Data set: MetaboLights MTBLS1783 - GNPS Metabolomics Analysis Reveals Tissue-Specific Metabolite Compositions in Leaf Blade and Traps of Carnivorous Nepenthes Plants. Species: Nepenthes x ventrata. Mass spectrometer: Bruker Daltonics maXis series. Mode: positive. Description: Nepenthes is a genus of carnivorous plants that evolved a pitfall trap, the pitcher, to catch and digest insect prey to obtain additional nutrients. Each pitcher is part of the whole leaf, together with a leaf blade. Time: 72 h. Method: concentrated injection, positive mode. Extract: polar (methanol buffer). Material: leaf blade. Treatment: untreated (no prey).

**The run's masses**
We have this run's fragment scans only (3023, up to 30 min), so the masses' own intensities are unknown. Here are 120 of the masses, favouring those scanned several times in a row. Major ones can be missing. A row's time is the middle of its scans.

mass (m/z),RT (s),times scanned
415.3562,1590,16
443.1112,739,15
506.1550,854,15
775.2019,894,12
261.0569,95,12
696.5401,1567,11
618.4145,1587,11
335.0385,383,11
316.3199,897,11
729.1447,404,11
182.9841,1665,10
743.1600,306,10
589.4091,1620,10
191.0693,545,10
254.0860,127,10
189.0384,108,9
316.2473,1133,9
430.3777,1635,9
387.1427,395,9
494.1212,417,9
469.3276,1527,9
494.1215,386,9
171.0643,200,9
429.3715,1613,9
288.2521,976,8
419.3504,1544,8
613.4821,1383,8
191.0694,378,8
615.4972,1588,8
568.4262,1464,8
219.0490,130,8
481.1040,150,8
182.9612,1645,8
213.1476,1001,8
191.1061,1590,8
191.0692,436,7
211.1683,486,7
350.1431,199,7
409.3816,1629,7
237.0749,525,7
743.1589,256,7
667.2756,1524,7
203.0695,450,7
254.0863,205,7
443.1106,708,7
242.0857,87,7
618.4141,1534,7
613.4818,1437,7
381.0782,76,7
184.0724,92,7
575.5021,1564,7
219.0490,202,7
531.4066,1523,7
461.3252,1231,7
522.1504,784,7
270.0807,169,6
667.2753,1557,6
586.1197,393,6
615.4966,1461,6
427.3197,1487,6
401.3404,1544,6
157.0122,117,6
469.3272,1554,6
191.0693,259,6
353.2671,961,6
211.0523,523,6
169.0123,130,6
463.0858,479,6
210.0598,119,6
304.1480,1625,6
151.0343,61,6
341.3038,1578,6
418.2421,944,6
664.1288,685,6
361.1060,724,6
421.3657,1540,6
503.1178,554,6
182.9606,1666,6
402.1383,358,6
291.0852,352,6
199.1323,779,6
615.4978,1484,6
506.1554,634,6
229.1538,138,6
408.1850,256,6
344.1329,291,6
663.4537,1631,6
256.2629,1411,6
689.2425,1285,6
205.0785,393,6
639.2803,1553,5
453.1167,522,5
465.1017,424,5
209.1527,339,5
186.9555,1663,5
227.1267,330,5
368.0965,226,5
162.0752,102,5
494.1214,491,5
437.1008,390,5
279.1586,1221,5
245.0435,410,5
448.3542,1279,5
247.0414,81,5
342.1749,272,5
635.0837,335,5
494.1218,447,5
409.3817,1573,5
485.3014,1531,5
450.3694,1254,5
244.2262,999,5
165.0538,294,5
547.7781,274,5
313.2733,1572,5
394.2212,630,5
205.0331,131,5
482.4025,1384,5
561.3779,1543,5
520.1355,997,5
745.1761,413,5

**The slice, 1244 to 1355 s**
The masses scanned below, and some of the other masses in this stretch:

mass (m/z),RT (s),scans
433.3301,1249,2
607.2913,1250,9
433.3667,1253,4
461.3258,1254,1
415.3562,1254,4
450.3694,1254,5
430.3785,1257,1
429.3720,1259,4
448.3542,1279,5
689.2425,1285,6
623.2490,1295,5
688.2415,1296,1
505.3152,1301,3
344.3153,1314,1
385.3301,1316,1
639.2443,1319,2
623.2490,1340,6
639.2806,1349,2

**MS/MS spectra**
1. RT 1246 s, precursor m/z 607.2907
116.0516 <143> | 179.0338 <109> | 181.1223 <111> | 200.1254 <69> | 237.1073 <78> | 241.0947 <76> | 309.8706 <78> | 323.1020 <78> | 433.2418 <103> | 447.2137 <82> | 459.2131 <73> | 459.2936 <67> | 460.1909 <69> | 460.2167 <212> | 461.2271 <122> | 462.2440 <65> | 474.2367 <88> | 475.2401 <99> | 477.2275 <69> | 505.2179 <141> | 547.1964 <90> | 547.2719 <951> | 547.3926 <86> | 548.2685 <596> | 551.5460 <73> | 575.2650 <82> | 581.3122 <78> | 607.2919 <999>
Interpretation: Ion C36H39N4O5+, likely [M+H]+ of C36H38N4O5; structure open. Confidence 0.90. Likely class: Tetrapyrroles and derivatives. A better scan would help confirm this.
Peak formulas, by exact mass:
  179.0338 C9H7O4+
  181.1223 C11H17O2+
  323.1020 C18H15N2O4+
  460.1909 C31H26NO3+
  462.2440 C32H32NO2+
  474.2367 C28H32N3O4+
  477.2275 C30H29N4O2+
  547.2719 C34H35N4O3+ (loss of C2H4O2)
  548.2685 C35H36N2O4+•
  575.2650 C35H35N4O4+ (loss of CH4O)
  607.2919 C36H39N4O5+ precursor
Candidates for C36H38N4O5 [M+H]+, with the chance of each:
  C=CC1=C(C)C2=NC1=CC1=C(O)C(C)(C=C)C(=CC3=NC(=CC4=NC(=C2)C(C)=C4CCC(=O)OC)C(CCC(=O)OC)=C3C)N1: 8%
  CCC1=C(C)C2=NC1=CC1=NC3=C(CC(=O)C3=C1C)C1=NC(=CC3=NC(=C2)C(C(C)OC(C)=O)=C3C)C(C)C1CCC(=O)OC (in silico): 3%
  something else: 89%

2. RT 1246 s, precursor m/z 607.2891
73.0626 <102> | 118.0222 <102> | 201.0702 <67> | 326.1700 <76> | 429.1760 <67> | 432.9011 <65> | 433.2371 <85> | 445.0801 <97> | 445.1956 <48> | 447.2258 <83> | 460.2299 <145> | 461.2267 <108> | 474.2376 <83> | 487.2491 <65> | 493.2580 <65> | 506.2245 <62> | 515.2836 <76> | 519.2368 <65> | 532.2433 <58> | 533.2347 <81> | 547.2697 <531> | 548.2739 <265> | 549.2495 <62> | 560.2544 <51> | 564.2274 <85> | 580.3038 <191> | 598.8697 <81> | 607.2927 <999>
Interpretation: Ion formula probably C36H39N4O5+.

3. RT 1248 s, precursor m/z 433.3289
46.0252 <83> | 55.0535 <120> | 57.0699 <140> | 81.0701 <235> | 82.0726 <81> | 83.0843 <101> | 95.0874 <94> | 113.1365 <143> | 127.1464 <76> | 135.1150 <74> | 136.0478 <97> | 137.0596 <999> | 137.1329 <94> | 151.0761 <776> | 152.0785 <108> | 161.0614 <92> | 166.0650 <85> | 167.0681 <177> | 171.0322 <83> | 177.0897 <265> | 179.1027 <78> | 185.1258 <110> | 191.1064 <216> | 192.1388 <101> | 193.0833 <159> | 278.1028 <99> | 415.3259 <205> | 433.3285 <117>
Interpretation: Ion C27H45O4+, likely [M+H]+ of C27H44O4; structure open. Confidence 0.81.
Peak formulas, by exact mass:
  55.0535 C4H7+
  57.0699 C4H9+
  81.0701 C6H9+
  137.0596 C8H9O2+
  137.1329 C10H17+
  177.0897 C11H13O2+
  191.1064 C12H15O2+
  433.3285 C27H45O4+ precursor
Candidates for C27H44O4 [M+H]+, with the chance of each:
  Cc1cc(O)cc2c1OC(C)(CCCC(C)CCCC(C)CCCC(C)C(=O)O)CC2: 32%
  something else: 68%

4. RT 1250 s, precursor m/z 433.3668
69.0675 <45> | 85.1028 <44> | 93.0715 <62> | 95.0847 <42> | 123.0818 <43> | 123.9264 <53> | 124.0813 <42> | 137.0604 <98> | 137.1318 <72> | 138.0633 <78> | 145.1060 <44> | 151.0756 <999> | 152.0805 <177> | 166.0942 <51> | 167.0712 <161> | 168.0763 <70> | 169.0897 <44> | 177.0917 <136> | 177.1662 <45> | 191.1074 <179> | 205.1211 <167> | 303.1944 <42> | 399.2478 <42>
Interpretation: Ion formula probably C28H49O3+. Confidence 0.84. Likely class: Prenol lipids.
Peak formulas, by exact mass:
  95.0847 C7H11+
  137.0604 C8H9O2+
  137.1318 C10H17+
  151.0756 C9H11O2+
  205.1211 C13H17O2+
Candidates for C28H48O3 [M+H]+, with the chance of each:
  13'-Hydroxy-gamma-tocopherol, Cc1c(O)cc2c(c1C)OC(C)(CCCC(C)CCCC(C)CCCC(C)CO)CC2: 14%
  COc1cc2c(c(C)c1O)OC(C)(CCCC(C)CCCC(C)CCCC(C)C)CC2: 3%
  something else: 83%

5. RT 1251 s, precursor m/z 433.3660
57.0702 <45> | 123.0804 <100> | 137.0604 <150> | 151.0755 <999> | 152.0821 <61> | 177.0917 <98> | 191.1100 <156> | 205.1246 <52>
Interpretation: Ion formula probably C28H49O3+. A better scan would help confirm this. Confidence 0.82.
Peak formulas, by exact mass:
  57.0702 C4H9+
  123.0804 C8H11O+
  151.0755 C9H11O2+
Candidates for C28H48O3 [M+H]+, with the chance of each:
  13'-Hydroxy-gamma-tocopherol, Cc1c(O)cc2c(c1C)OC(C)(CCCC(C)CCCC(C)CCCC(C)CO)CC2: 10%
  something else: 90%

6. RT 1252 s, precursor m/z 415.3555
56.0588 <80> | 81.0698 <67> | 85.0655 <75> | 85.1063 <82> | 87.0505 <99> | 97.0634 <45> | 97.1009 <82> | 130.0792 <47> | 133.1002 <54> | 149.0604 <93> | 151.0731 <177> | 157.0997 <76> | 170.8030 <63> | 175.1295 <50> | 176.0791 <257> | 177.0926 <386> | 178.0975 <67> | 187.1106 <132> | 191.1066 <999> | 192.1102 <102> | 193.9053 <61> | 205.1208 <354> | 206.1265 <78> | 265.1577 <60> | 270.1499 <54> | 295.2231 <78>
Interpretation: Ion C28H47O2+, likely [M+H]+ of C28H46O2; structure open. Confidence 0.73.
Peak formulas, by exact mass:
  81.0698 C6H9+
  85.0655 C5H9O+
  97.1009 C7H13+
  133.1002 C10H13+
  187.1106 C13H15O+
  191.1066 C12H15O2+
  205.1208 C13H17O2+
Candidates for C28H46O2 [M+H]+, with the chance of each:
  CC(=CCC1=CC(=O)C(C)=C(C)C1=O)CCCC(C)CCCC(C)CCCC(C)C: 10%
  CCCCC(CC)COc1cc2c(cc1C1(C)CCCC1)OC(C)(C)CC2C(C)C: 4%
  CC(C)=CCCC(C)CCCC(C)CCCC1(C)CCc2cc(O)c(C)c(C)c2O1: 3%
  something else: 83%

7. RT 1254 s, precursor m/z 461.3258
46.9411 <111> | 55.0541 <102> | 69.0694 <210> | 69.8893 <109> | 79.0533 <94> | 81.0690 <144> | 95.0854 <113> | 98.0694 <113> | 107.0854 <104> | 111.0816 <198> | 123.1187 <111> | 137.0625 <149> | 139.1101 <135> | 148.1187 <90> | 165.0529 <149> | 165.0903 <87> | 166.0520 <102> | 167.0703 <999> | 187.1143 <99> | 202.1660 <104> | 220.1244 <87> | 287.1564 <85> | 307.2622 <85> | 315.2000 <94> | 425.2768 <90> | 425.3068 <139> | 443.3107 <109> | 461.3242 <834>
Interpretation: Ion formula probably C28H45O5+. A better scan would help confirm this. Confidence 0.87.
Peak formulas, by exact mass:
  55.0541 C4H7+
  69.0694 C5H9+
  79.0533 C6H7+
  81.0690 C6H9+
  95.0854 C7H11+
  107.0854 C8H11+
  165.0903 C10H13O2+
  167.0703 C9H11O3+
  307.2622 C20H35O2+
  461.3242 C28H45O5+ precursor

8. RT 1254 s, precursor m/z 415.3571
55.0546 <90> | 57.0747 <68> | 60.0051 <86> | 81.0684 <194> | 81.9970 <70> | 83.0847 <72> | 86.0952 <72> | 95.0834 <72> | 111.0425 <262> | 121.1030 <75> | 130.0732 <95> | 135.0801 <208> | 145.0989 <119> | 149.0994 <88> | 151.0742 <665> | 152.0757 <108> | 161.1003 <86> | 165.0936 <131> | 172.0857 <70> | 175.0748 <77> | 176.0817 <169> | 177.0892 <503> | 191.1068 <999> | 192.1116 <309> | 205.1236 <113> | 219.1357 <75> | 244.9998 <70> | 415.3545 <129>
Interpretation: Ion formula probably C28H47O2+. A better scan would help confirm this.

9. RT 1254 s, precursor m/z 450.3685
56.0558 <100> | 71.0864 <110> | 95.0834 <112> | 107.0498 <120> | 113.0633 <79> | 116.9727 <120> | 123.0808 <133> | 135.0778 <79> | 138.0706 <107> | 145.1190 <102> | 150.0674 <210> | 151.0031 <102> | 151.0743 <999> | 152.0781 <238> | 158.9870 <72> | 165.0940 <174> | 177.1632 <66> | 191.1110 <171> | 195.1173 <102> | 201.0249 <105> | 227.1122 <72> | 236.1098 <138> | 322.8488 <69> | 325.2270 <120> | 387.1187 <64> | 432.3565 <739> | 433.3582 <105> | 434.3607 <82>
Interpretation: Small ions: 123.0808 C8H11O+, 107.0498 C7H7O+. Ranked ion formulas (unconfirmed): C26H48N3O3+ 0.30.

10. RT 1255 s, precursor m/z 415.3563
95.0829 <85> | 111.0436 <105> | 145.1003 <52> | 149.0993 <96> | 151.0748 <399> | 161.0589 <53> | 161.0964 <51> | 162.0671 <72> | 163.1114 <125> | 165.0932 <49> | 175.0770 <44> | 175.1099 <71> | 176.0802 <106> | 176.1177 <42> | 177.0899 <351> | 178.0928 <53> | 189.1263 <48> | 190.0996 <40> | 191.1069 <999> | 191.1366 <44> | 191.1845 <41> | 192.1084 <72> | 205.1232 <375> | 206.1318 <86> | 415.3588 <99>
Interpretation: Ion formula probably C28H47O2+. Confidence 0.55.
Peak formulas, by exact mass:
  111.0436 C6H7O2+
  145.1003 C11H13+
  151.0748 C9H11O2+
  161.0589 C10H9O2+
  161.0964 C11H13O+
  163.1114 C11H15O+
  177.0899 C11H13O2+
  189.1263 C13H17O+
  191.1069 C12H15O2+
  415.3588 C28H47O2+ precursor
Candidates for C28H46O2 [M+H]+, with the chance of each:
  CC(=CCC1=CC(=O)C(C)=C(C)C1=O)CCCC(C)CCCC(C)CCCC(C)C: 9%
  CC(C)=CCCC(C)CCCC(C)CCCC1(C)CCc2cc(O)c(C)c(C)c2O1: 8%
  something else: 83%

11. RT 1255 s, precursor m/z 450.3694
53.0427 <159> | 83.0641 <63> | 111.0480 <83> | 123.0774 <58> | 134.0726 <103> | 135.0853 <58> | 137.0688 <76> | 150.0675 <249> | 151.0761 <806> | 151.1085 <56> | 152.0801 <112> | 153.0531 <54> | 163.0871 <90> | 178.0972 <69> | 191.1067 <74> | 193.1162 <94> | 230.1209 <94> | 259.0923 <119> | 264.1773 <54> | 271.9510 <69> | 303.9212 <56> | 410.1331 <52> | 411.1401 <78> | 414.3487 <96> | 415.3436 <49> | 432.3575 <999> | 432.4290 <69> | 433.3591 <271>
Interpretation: Ranked ion formulas (unconfirmed): C24H53NO4P+ 0.20.

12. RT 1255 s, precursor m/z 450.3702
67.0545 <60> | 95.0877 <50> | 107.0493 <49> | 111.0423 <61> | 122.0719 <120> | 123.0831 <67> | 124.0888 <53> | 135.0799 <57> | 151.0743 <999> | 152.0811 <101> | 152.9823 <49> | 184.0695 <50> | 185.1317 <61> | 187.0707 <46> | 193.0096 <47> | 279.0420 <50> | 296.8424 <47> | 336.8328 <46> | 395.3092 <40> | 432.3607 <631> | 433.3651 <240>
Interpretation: Neutral losses: H2O to 432.3607. Small ions: 152.0811 C7H10N3O+, 67.0545 C5H7+. Ranked ion formulas (unconfirmed): C24H53NO4P+ 0.10.

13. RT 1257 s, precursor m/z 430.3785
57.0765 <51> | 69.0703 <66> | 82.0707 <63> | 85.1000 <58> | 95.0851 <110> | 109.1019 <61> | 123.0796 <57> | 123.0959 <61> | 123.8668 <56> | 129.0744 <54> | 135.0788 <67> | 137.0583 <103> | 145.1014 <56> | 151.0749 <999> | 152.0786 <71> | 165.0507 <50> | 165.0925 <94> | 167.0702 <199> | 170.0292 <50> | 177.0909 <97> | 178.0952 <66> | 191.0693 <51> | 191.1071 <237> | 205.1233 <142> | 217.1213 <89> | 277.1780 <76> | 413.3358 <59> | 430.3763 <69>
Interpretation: Small ions: 145.1014 C11H13+, 95.0851 C7H11+, 69.0703 C5H9+. Ranked ion formulas (unconfirmed): C25H53NO2P+ 0.09.

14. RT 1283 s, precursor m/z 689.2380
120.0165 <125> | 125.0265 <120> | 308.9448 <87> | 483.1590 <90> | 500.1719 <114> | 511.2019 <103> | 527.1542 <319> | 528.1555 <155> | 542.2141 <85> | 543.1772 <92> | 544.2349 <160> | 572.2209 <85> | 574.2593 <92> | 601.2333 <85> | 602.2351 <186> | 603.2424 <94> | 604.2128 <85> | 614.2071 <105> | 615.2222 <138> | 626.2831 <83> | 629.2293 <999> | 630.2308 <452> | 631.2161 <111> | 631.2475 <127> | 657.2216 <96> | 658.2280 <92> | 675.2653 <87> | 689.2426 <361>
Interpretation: Neutral losses: C2H5NO2 to 614.2071.

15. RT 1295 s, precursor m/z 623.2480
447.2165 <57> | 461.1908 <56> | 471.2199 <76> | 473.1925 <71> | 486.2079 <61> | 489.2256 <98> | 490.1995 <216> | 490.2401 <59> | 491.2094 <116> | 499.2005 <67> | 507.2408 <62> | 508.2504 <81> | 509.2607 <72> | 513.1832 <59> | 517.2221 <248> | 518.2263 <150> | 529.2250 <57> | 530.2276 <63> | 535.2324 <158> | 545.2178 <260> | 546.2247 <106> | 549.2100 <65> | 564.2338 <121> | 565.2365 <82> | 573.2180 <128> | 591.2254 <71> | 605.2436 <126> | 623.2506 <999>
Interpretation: Ion C35H35N4O7+, likely [M+H]+ of C35H34N4O7; structure open. Confidence 0.92. Likely class: Tetrapyrroles and derivatives.
Peak formulas, by exact mass:
  447.2165 C29H27N4O+
  471.2199 C33H29NO2+•
  486.2079 C33H28NO3+
  490.1995 C32H28NO4+
  491.2094 C30H27N4O3+
  499.2005 C33H27N2O3+
  507.2408 C33H33NO4+•
  518.2263 C29H32N3O6+
  529.2250 C33H29N4O3+ (loss of C2H6O4)
  530.2276 C30H32N3O6+ (loss of C5H3NO)
  535.2324 C32H31N4O4+ (loss of C3H4O3)
  545.2178 C33H29N4O4+ (loss of C2H6O3)
  549.2100 C32H29N4O5+ (loss of C3H6O2)
  591.2254 C34H31N4O6+ (loss of CH4O)
  623.2506 C35H35N4O7+ precursor
Candidates for C35H34N4O7 [M+H]+, with the chance of each:
  CCC1=C(C)c2cc3[nH]c(cc4nc(c5c6[nH]c(cc1n2)c(C)c6C(=O)C5(O)C(=O)OC)C(C=CC(=O)O)=C4C)c(C)c3C(C)O (in silico): 7%
  CCC1=C(C)c2cc3nc(cc4[nH]c(c5c6[nH]c(cc1n2)c(C)c6C(=O)OC5=O)C(CCC(=O)OC)C4C)C(C)=C3C=CC(=O)O: 5%
  C=CC1=C(C)C2=NC1=CC1=NC(=CC3=NC4=C(C5=NC(=C2)C(C)C5CCC(=O)O)C(O)(C(=O)OC)OC(=O)C4=C3C)C(CC)=C1C (in silico): 4%
  something else: 84%

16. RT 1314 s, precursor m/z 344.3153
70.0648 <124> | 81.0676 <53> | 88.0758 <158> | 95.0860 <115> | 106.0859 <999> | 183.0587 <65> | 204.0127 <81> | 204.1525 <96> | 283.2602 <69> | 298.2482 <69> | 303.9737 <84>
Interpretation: [M+H]+ of C20H41NO3; probably N,N-bis(2-hydroxyethyl)hexadecanamide, CCCCCCCCCCCCCCCC(=O)N(CCO)CCO or a near isomer. Confidence 0.74. Likely class: Fatty Acyls.
Peak formulas, by exact mass:
  70.0648 C4H8N+
  88.0758 C4H10NO+
  95.0860 C7H11+
  106.0859 C4H12NO2+

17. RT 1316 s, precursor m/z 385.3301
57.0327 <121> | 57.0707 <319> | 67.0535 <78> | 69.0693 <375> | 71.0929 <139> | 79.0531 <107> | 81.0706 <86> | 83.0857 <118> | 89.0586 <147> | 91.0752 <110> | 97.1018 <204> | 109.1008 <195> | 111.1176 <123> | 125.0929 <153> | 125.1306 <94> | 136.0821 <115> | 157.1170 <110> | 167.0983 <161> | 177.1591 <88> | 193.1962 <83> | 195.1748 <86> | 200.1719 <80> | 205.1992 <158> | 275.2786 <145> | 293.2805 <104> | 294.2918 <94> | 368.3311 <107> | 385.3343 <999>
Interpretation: Small ions: 109.1008 C8H13+, 97.1018 C7H13+, 91.0752 C4H11O2+, 83.0857 C6H11+, 69.0693 C5H9+, 67.0535 C5H7+, 57.0327 C3H5O+.

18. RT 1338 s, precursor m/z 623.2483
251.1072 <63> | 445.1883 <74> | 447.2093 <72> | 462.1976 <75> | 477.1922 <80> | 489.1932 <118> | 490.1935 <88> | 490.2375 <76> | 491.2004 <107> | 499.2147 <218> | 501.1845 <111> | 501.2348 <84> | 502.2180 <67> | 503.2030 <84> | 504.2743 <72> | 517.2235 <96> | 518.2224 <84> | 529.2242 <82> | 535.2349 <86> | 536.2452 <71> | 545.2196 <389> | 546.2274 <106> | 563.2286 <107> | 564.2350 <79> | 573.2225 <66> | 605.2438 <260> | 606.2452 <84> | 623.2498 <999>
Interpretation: Ion formula probably C35H35N4O7+. Confidence 0.68. Likely class: Tetrapyrroles and derivatives.
Peak formulas, by exact mass:
  251.1072 C17H15O2+
  462.1976 C33H24N3+
  477.1922 C29H25N4O3+
  490.2375 C33H32NO3+
  491.2004 C34H25N3O+•
  499.2147 C34H29NO3+•
  502.2180 C28H30N4O5+•
  503.2030 C30H31O7+
  529.2242 C33H29N4O3+ (loss of C2H6O4)
  535.2349 C32H31N4O4+ (loss of C3H4O3)
  545.2196 C33H29N4O4+ (loss of C2H6O3)
  563.2286 C33H31N4O5+ (loss of C2H4O2)
  623.2498 C35H35N4O7+ precursor

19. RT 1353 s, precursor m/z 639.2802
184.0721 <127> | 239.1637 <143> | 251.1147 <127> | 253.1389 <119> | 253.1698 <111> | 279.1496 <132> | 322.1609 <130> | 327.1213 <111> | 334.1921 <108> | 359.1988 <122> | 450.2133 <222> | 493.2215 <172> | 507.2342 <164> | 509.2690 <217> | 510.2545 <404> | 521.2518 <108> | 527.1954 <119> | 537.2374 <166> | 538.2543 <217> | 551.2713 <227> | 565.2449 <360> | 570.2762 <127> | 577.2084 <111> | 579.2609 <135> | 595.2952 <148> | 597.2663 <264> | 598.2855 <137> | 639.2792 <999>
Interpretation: Neutral losses: C2H4O2 to 579.2609, C6H10O4 to 493.2215.

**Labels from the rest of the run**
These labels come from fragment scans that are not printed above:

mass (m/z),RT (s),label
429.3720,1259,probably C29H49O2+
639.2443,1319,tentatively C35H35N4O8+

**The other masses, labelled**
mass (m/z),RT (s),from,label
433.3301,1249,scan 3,probably C27H44O4 [M+H]+
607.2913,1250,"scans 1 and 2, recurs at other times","probably C36H38N4O5 [M+H]+ (perhaps background, or a peak's tail)"
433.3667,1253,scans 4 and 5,tentatively C28H49O3+
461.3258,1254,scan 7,tentatively C28H45O5+
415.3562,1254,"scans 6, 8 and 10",probably C28H46O2 [M+H]+
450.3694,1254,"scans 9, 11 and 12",no label
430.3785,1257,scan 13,no label
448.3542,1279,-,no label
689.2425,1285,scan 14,no label
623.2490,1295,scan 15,probably C35H34N4O7 [M+H]+
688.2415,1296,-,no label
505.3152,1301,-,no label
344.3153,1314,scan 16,"likely N,N-bis(2-hydroxyethyl)hexadecanamide or an isomer, C20H41NO3 [M+H]+, usually a lab contaminant"
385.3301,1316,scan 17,no label
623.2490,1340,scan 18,tentatively C35H35N4O7+
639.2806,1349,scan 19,no label